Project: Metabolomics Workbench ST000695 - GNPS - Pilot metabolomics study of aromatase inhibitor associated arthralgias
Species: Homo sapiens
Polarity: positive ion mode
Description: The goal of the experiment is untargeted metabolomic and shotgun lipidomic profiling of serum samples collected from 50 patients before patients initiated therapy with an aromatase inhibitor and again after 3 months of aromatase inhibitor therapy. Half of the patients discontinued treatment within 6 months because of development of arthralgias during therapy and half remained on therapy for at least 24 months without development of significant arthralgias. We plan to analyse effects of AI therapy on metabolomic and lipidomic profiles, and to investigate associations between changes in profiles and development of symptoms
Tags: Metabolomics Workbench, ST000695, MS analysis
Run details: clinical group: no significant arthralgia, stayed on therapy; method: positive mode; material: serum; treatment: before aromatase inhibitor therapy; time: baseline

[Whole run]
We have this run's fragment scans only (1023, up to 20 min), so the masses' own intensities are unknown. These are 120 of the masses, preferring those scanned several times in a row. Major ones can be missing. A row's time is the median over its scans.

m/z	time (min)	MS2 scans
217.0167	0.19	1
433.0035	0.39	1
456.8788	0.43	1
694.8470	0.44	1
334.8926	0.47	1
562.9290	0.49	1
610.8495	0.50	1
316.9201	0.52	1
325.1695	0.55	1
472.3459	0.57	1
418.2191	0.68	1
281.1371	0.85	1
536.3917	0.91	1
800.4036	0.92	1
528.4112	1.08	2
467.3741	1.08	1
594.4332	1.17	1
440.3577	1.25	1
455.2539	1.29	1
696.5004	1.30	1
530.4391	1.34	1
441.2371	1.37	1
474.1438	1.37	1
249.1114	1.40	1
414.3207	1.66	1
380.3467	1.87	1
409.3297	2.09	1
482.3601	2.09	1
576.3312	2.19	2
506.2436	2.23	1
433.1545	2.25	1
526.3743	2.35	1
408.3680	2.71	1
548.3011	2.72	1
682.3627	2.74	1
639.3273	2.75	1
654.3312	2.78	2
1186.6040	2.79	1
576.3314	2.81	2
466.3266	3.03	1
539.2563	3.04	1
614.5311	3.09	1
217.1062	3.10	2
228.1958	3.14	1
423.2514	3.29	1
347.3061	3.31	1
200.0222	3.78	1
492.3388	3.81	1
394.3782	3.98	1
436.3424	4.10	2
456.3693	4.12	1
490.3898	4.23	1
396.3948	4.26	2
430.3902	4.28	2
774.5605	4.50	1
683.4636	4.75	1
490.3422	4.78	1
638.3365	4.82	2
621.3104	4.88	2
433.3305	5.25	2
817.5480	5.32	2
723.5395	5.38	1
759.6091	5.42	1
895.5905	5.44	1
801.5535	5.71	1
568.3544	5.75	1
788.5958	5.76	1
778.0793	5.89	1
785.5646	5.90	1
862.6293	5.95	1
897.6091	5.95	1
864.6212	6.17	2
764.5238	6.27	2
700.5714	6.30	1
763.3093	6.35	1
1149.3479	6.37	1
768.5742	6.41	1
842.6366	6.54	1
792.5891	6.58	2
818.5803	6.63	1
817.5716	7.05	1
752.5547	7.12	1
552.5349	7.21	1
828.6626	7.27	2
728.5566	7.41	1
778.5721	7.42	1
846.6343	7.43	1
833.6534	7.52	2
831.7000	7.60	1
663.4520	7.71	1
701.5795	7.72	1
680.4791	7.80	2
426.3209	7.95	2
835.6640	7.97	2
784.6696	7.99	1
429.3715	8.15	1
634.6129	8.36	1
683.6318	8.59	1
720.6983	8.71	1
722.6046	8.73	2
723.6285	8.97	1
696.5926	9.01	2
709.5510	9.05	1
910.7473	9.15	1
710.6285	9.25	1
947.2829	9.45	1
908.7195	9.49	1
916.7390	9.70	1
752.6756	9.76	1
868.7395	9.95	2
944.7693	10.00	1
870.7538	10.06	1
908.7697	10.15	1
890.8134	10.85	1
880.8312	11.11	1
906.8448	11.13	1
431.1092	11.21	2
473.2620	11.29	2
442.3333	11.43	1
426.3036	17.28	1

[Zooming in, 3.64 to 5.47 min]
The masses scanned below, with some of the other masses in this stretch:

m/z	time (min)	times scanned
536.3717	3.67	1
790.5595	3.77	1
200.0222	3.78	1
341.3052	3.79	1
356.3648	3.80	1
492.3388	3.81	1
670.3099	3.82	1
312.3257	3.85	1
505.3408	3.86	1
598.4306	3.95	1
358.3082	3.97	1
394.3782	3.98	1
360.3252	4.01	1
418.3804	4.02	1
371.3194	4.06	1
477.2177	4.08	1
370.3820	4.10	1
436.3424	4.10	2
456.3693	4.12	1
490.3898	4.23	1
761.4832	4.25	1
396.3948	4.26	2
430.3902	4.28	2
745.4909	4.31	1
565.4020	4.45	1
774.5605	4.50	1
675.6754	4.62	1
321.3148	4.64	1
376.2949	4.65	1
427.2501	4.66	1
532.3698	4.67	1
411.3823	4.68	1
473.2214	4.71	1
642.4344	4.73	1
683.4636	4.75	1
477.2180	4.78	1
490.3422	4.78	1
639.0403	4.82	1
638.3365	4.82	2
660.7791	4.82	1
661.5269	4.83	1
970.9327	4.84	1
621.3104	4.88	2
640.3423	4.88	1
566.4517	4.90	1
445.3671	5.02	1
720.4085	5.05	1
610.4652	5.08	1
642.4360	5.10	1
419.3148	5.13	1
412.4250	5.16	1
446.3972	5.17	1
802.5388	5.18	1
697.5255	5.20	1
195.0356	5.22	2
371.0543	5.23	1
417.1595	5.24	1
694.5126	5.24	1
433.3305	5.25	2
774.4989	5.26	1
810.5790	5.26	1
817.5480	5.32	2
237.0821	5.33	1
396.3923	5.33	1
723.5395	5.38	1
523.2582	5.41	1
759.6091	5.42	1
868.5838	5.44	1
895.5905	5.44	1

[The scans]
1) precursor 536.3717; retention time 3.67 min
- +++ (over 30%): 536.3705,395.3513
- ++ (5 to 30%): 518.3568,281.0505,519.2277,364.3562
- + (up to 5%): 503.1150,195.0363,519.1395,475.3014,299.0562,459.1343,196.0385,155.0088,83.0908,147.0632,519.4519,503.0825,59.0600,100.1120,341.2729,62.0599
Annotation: [M+H]+ of LPE 22:1, C27H54NO7P (rule-based lipid annotation).
Peak assignments: 536.3705 = precursor; 395.3513 = C25H47O3+; 364.3562 = C24H46NO+

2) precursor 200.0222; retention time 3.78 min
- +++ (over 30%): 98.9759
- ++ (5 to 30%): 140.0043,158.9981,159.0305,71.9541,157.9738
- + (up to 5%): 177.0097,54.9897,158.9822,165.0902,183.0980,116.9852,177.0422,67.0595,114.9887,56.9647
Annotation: Likely calcium adduct ion: CaC6H10NO4+. Confidence 0.80.

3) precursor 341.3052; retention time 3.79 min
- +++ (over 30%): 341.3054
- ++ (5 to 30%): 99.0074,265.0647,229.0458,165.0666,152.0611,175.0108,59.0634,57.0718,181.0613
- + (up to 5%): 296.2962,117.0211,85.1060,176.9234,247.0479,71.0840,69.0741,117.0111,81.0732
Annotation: Ion formula probably C21H41O3+. This spectrum alone may not be enough to confirm it.

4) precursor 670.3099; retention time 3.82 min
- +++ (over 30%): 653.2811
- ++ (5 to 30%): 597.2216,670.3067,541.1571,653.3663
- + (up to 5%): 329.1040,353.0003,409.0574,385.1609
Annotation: Ranked ion formulas (unconfirmed): C32H48NO14+ 0.18. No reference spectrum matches.

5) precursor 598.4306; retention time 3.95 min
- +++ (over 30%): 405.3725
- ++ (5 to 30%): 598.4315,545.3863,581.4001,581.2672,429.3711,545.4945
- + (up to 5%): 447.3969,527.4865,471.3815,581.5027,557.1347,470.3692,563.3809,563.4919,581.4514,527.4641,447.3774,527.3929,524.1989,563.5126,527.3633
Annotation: Ion C33H60NO8+, likely [M+NH4]+ of C33H56O8; structure open. Confidence 0.92.
Chance of each structure for C33H56O8 [M+NH4]+: CCCCCCCCCCCCCCCCCCCCCc1cc(O)cc(OC2OC(C(=O)O)C(O)C(O)C2O)c1 (in silico), p=21%; other, p=79%
Peak assignments: 598.4315 = precursor; 545.3863 = C33H53O6+ (loss of 2 H2O + NH3); 429.3711 = C29H49O2+; 405.3725 = C27H49O2+

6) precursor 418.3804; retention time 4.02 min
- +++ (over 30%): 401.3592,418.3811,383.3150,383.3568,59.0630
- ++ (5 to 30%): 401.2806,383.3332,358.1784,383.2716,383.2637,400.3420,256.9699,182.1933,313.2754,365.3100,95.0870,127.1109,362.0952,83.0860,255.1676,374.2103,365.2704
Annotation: Fragments with one fitting formula: 83.0860 C6H11+. No confident formula. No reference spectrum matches.

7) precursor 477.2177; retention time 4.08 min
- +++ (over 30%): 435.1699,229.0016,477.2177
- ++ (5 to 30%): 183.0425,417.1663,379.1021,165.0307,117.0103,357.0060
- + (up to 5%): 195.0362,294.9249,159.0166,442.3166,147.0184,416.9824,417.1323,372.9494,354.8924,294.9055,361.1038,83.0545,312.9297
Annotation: Ion formula probably C22H39O7P2+. Confidence 0.74.
Peak assignments: 477.2177 = precursor; 435.1699 = C19H33O7P2+ (loss of C3H6); 229.0016 = C5H11O6P2+; 165.0307 = C5H10O4P+

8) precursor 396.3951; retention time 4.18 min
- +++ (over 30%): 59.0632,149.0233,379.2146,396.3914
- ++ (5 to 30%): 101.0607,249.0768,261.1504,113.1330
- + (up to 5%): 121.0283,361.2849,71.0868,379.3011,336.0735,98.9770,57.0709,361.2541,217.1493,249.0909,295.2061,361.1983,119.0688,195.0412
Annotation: Fragments with one fitting formula: 113.1330 C8H17+, 101.0607 C5H9O2+. No confident formula. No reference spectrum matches.

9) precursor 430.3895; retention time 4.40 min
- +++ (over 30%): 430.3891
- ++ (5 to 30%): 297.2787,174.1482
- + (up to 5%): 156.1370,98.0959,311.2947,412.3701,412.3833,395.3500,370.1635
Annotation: Ion C25H52NO4+, likely [M+H]+ of C25H51NO4; structure open. Confidence 0.98. Class: Fatty Acyls.
Chance of each structure for C25H51NO4 [M+H]+: CCCCCCCCCCCCCCCC(=O)OC(C)CN(CC(C)O)CC(C)O (in silico), p=17%; other, p=83%
Peak assignments: 430.3891 = precursor; 395.3500 = C25H47O3+ (loss of H2O + NH3); 311.2947 = C20H39O2+; 297.2787 = C19H37O2+; 174.1482 = C9H20NO2+; 98.0959 = C6H12N+

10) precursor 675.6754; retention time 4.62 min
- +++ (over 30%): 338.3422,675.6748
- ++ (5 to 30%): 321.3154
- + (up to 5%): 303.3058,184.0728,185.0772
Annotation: Ion formula C44H87N2O2+; adduct and structure open. Confidence 0.98.
Peak assignments: 675.6748 = precursor; 338.3422 = C22H44NO+; 321.3154 = C22H41O+; 303.3058 = C22H39+

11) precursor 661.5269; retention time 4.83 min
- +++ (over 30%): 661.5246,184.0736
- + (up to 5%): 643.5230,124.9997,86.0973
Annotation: Ion C36H74N2O6P+, likely [M+H]+ of C36H73N2O6P; structure open. Confidence 0.99.
Peak assignments: 661.5246 = precursor; 184.0736 = C5H15NO4P+

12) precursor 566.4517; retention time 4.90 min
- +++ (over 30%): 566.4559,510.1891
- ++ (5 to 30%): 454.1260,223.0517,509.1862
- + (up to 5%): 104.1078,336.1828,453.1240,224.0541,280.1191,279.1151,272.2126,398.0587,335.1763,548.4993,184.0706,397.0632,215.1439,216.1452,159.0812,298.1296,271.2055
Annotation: Ion formula probably C30H65NO6P+.

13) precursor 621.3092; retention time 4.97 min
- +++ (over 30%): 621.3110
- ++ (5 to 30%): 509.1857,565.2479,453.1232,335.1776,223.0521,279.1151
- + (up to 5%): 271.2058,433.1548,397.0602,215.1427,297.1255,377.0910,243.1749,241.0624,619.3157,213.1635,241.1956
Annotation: Ion C33H51O7P2+, likely [M+H]+ of C33H50O7P2; structure open. Confidence 0.94. Class: Benzene and substituted derivatives.
Peak assignments: 621.3110 = precursor; 565.2479 = C29H43O7P2+ (loss of C4H8); 509.1857 = C25H35O7P2+; 453.1232 = C21H27O7P2+; 433.1548 = C19H31O7P2+; 397.0602 = C17H19O7P2+; 279.1151 = C15H20O3P+; 271.2058 = C19H27O+; 223.0521 = C11H12O3P+; 215.1427 = C15H19O+

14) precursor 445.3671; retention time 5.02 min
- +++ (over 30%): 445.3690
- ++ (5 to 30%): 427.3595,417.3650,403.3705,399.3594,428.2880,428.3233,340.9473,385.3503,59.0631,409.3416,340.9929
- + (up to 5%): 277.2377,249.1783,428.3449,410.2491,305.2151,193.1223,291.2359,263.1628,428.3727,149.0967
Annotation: Ion formula probably C29H49O3+.

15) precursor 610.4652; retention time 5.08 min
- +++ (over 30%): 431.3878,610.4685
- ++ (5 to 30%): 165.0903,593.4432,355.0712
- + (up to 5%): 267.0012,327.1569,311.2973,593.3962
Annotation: Tentatively Cc1c(C)c2c(c(C)c1OC1OC(CO)C(O)C(O)C1O)CCC(C)(CCCC(C)CCCC(C)CCCC(C)C)O2 or a related isomer (C35H60O7, [M+NH4]+). Confidence 0.68.
Peak assignments: 610.4685 = precursor; 593.4432 = C35H61O7+ (loss of NH3); 431.3878 = C29H51O2+; 165.0903 = C10H13O2+

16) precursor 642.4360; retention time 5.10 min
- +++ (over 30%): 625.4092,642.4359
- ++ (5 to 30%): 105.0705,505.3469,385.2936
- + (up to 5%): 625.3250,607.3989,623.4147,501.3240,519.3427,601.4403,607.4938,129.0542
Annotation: Ion formula probably C38H60NO7+. Confidence 0.51.
Chance of each structure for C38H56O7 [M+NH4]+: CCCCCCCCCCCCCCCC(=O)OCC(O)C1OC(c2ccc(C)cc2)OC2COC(c3ccc(C)cc3)OC21 (in silico), p=10%; other, p=90%
Peak assignments: 642.4359 = precursor; 625.4092 = C38H57O7+ (loss of NH3); 385.2936 = C22H41O5+; 105.0705 = C8H9+

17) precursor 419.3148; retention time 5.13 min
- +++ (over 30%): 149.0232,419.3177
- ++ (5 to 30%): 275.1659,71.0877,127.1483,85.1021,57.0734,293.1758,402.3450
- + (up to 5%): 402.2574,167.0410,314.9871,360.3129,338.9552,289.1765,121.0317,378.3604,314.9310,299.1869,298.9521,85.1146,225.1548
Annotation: Tentatively Diisononyl phthalate, CC(C)CCCCCCOC(=O)c1ccccc1C(=O)OCCCCCCC(C)C or a related isomer (C26H42O4, [M+H]+). This spectrum alone may not be enough to confirm it. Confidence 0.57.
Chance of each structure for C26H42O4 [M+H]+: Diisononyl phthalate, CC(C)CCCCCCOC(=O)c1ccccc1C(=O)OCCCCCCC(C)C, p=40%; Bis(3,5,5-trimethylhexyl) phthalate, CC(CCOC(=O)c1ccccc1C(=O)OCCC(C)CC(C)(C)C)CC(C)(C)C, p=6%; other, p=54%
Peak assignments: 419.3177 = precursor; 293.1758 = C17H25O4+; 275.1659 = C17H23O3+; 149.0232 = C8H5O3+; 127.1483 = C9H19+; 85.1021 = C6H13+

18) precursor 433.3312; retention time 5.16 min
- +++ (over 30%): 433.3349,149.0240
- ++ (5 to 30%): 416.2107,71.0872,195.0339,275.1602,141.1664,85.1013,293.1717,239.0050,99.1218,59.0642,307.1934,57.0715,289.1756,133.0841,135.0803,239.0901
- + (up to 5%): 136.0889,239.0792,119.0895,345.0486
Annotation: Ion formula C27H45O4+; adduct and structure open. This scan alone may not settle the call.

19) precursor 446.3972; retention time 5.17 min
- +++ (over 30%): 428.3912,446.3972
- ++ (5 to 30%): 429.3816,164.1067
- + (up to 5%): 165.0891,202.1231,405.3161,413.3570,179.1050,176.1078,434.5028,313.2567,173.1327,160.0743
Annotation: Ion formula probably C29H52NO2+. Confidence 0.73.
Chance of each structure for C29H51NO2 [M+H]+: Cc1c(C)c2c(c(C)c1NO)CCC(C)(CCCC(C)CCCC(C)CCCC(C)C)O2, p=10%; Cc1c(N)c(C)c2c(c1CO)OC(C)(CCCC(C)CCCC(C)CCCC(C)C)CC2 (in silico), p=4%; other, p=86%
Peak assignments: 446.3972 = precursor; 428.3912 = C29H50NO+ (loss of H2O); 164.1067 = C10H14NO+

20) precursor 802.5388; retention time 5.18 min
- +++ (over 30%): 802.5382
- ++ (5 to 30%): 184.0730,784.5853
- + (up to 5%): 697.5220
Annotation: Ion C46H77NO8P+, likely [M+H]+ of C46H76NO8P; structure open. Confidence 0.82.
Peak assignments: 802.5382 = precursor; 184.0730 = C5H15NO4P+

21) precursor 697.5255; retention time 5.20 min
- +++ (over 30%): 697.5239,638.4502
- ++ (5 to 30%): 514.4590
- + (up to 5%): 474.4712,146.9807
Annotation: [M+Na]+ of SM 32:1;O2, C37H75N2O6P. Confidence 0.96.
Peak assignments: 697.5239 = precursor; 638.4502 = C34H66NNaO6P+ (loss of C3H9N)

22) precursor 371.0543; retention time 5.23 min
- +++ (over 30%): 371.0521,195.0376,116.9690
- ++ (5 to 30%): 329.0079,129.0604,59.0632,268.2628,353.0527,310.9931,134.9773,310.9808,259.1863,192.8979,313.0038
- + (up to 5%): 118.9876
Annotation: Reads as metal adduct ion. Confidence 0.78.

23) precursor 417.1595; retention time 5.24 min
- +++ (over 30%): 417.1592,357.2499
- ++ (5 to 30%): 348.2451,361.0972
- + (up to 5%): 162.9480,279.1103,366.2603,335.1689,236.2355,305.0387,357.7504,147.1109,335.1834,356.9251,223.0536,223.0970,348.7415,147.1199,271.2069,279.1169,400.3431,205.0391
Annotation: Ion formula probably C19H31O6P2+.

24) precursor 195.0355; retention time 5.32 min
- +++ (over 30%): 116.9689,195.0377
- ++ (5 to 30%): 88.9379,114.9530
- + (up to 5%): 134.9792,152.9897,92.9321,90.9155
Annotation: Reads as inorganic or metal-containing ion. Confidence 0.80.

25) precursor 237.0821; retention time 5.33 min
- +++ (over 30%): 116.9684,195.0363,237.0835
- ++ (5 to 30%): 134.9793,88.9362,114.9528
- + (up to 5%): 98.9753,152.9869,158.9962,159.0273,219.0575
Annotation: Reads as inorganic or metal-containing ion. Confidence 0.93.

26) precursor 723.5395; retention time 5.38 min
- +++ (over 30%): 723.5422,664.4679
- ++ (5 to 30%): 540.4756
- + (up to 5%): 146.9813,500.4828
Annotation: Tentatively the lipid SM 34:2;O2 (C39H77N2O6P, [M+Na]+). Confidence 0.55.
Peak assignments: 723.5422 = precursor; 664.4679 = C36H68NNaO6P+ (loss of C3H9N)

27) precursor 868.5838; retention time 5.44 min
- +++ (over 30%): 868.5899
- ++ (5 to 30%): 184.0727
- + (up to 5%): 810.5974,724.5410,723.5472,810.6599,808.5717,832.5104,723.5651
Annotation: Precursor ion composition C51H83NO8P+; no structure assigned.
Peak assignments: 868.5899 = precursor; 724.5410 = C45H75NO4P+; 723.5472 = C46H76O4P+; 184.0727 = C5H15NO4P+

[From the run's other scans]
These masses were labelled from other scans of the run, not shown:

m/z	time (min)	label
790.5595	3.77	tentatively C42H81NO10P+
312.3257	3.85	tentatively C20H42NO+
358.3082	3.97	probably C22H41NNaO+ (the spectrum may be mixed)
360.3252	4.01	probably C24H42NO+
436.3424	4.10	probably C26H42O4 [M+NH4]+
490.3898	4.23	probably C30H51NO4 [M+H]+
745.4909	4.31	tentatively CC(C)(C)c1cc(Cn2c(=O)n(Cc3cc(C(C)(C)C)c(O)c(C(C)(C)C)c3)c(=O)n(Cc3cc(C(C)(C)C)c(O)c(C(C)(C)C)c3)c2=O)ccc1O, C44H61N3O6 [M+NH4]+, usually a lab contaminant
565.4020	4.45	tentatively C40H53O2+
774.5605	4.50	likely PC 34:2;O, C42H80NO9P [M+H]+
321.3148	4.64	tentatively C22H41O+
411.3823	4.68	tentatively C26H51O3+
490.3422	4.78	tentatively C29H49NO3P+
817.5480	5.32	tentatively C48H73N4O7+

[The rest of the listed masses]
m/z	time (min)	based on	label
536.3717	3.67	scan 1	LPE 22:1, C27H54NO7P [M+H]+
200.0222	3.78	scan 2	probably a calcium adduct ion
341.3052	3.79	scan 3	tentatively C21H41O3+
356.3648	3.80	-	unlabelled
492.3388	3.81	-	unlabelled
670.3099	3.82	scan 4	unlabelled
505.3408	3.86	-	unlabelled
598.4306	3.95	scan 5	probably C33H56O8 [M+NH4]+
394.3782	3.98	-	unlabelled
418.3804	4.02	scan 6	unlabelled
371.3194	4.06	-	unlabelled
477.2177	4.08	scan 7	tentatively C22H39O7P2+
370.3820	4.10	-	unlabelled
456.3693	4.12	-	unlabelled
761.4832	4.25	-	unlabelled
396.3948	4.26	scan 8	unlabelled
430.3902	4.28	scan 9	probably C25H51NO4 [M+H]+
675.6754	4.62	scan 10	C44H87N2O2+
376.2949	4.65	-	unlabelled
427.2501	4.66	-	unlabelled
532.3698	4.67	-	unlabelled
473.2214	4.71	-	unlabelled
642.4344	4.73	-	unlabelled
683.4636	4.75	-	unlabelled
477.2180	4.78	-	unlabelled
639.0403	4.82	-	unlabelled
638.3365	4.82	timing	probably [M+NH4]+ of the molecule that gives 621.3104 (C33H50O7P2)
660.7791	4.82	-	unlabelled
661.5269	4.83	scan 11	probably C36H73N2O6P [M+H]+
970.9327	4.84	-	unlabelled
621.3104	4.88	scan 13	probably C33H50O7P2 [M+H]+
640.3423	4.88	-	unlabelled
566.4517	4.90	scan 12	tentatively C30H65NO6P+
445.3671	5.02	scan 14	tentatively C29H49O3+
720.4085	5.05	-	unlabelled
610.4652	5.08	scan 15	tentatively Cc1c(C)c2c(c(C)c1OC1OC(CO)C(O)C(O)C1O)CCC(C)(CCCC(C)CCCC(C)CCCC(C)C)O2 or an isomer, C35H60O7 [M+NH4]+
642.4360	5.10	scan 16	tentatively C38H60NO7+
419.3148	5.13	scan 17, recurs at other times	tentatively Diisononyl phthalate or an isomer, C26H42O4 [M+H]+, usually a lab contaminant (perhaps background, or a peak's tail)
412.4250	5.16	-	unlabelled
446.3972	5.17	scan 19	tentatively C29H52NO2+
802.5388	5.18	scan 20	probably C46H76NO8P [M+H]+
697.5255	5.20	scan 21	SM 32:1;O2, C37H75N2O6P [M+Na]+
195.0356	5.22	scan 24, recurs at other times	probably an inorganic or metal-containing ion (perhaps background, or a peak's tail)
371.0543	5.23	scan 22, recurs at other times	probably a metal adduct ion (perhaps background, or a peak's tail)
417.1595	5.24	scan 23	tentatively C19H31O6P2+
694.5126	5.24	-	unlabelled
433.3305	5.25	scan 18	probably C27H45O4+
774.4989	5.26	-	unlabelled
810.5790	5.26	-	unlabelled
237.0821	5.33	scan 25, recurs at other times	probably an inorganic or metal-containing ion (perhaps background, or a peak's tail)
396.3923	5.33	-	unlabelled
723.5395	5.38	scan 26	tentatively SM 34:2;O2, C39H77N2O6P [M+Na]+
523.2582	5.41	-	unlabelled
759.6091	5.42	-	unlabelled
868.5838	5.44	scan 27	C51H83NO8P+
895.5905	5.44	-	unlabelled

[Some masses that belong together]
- At 4.88 min, 2 masses probably come from one molecule, C33H50O7P2: 621.3104 [M+H]+ and 638.3365 [M+NH4]+.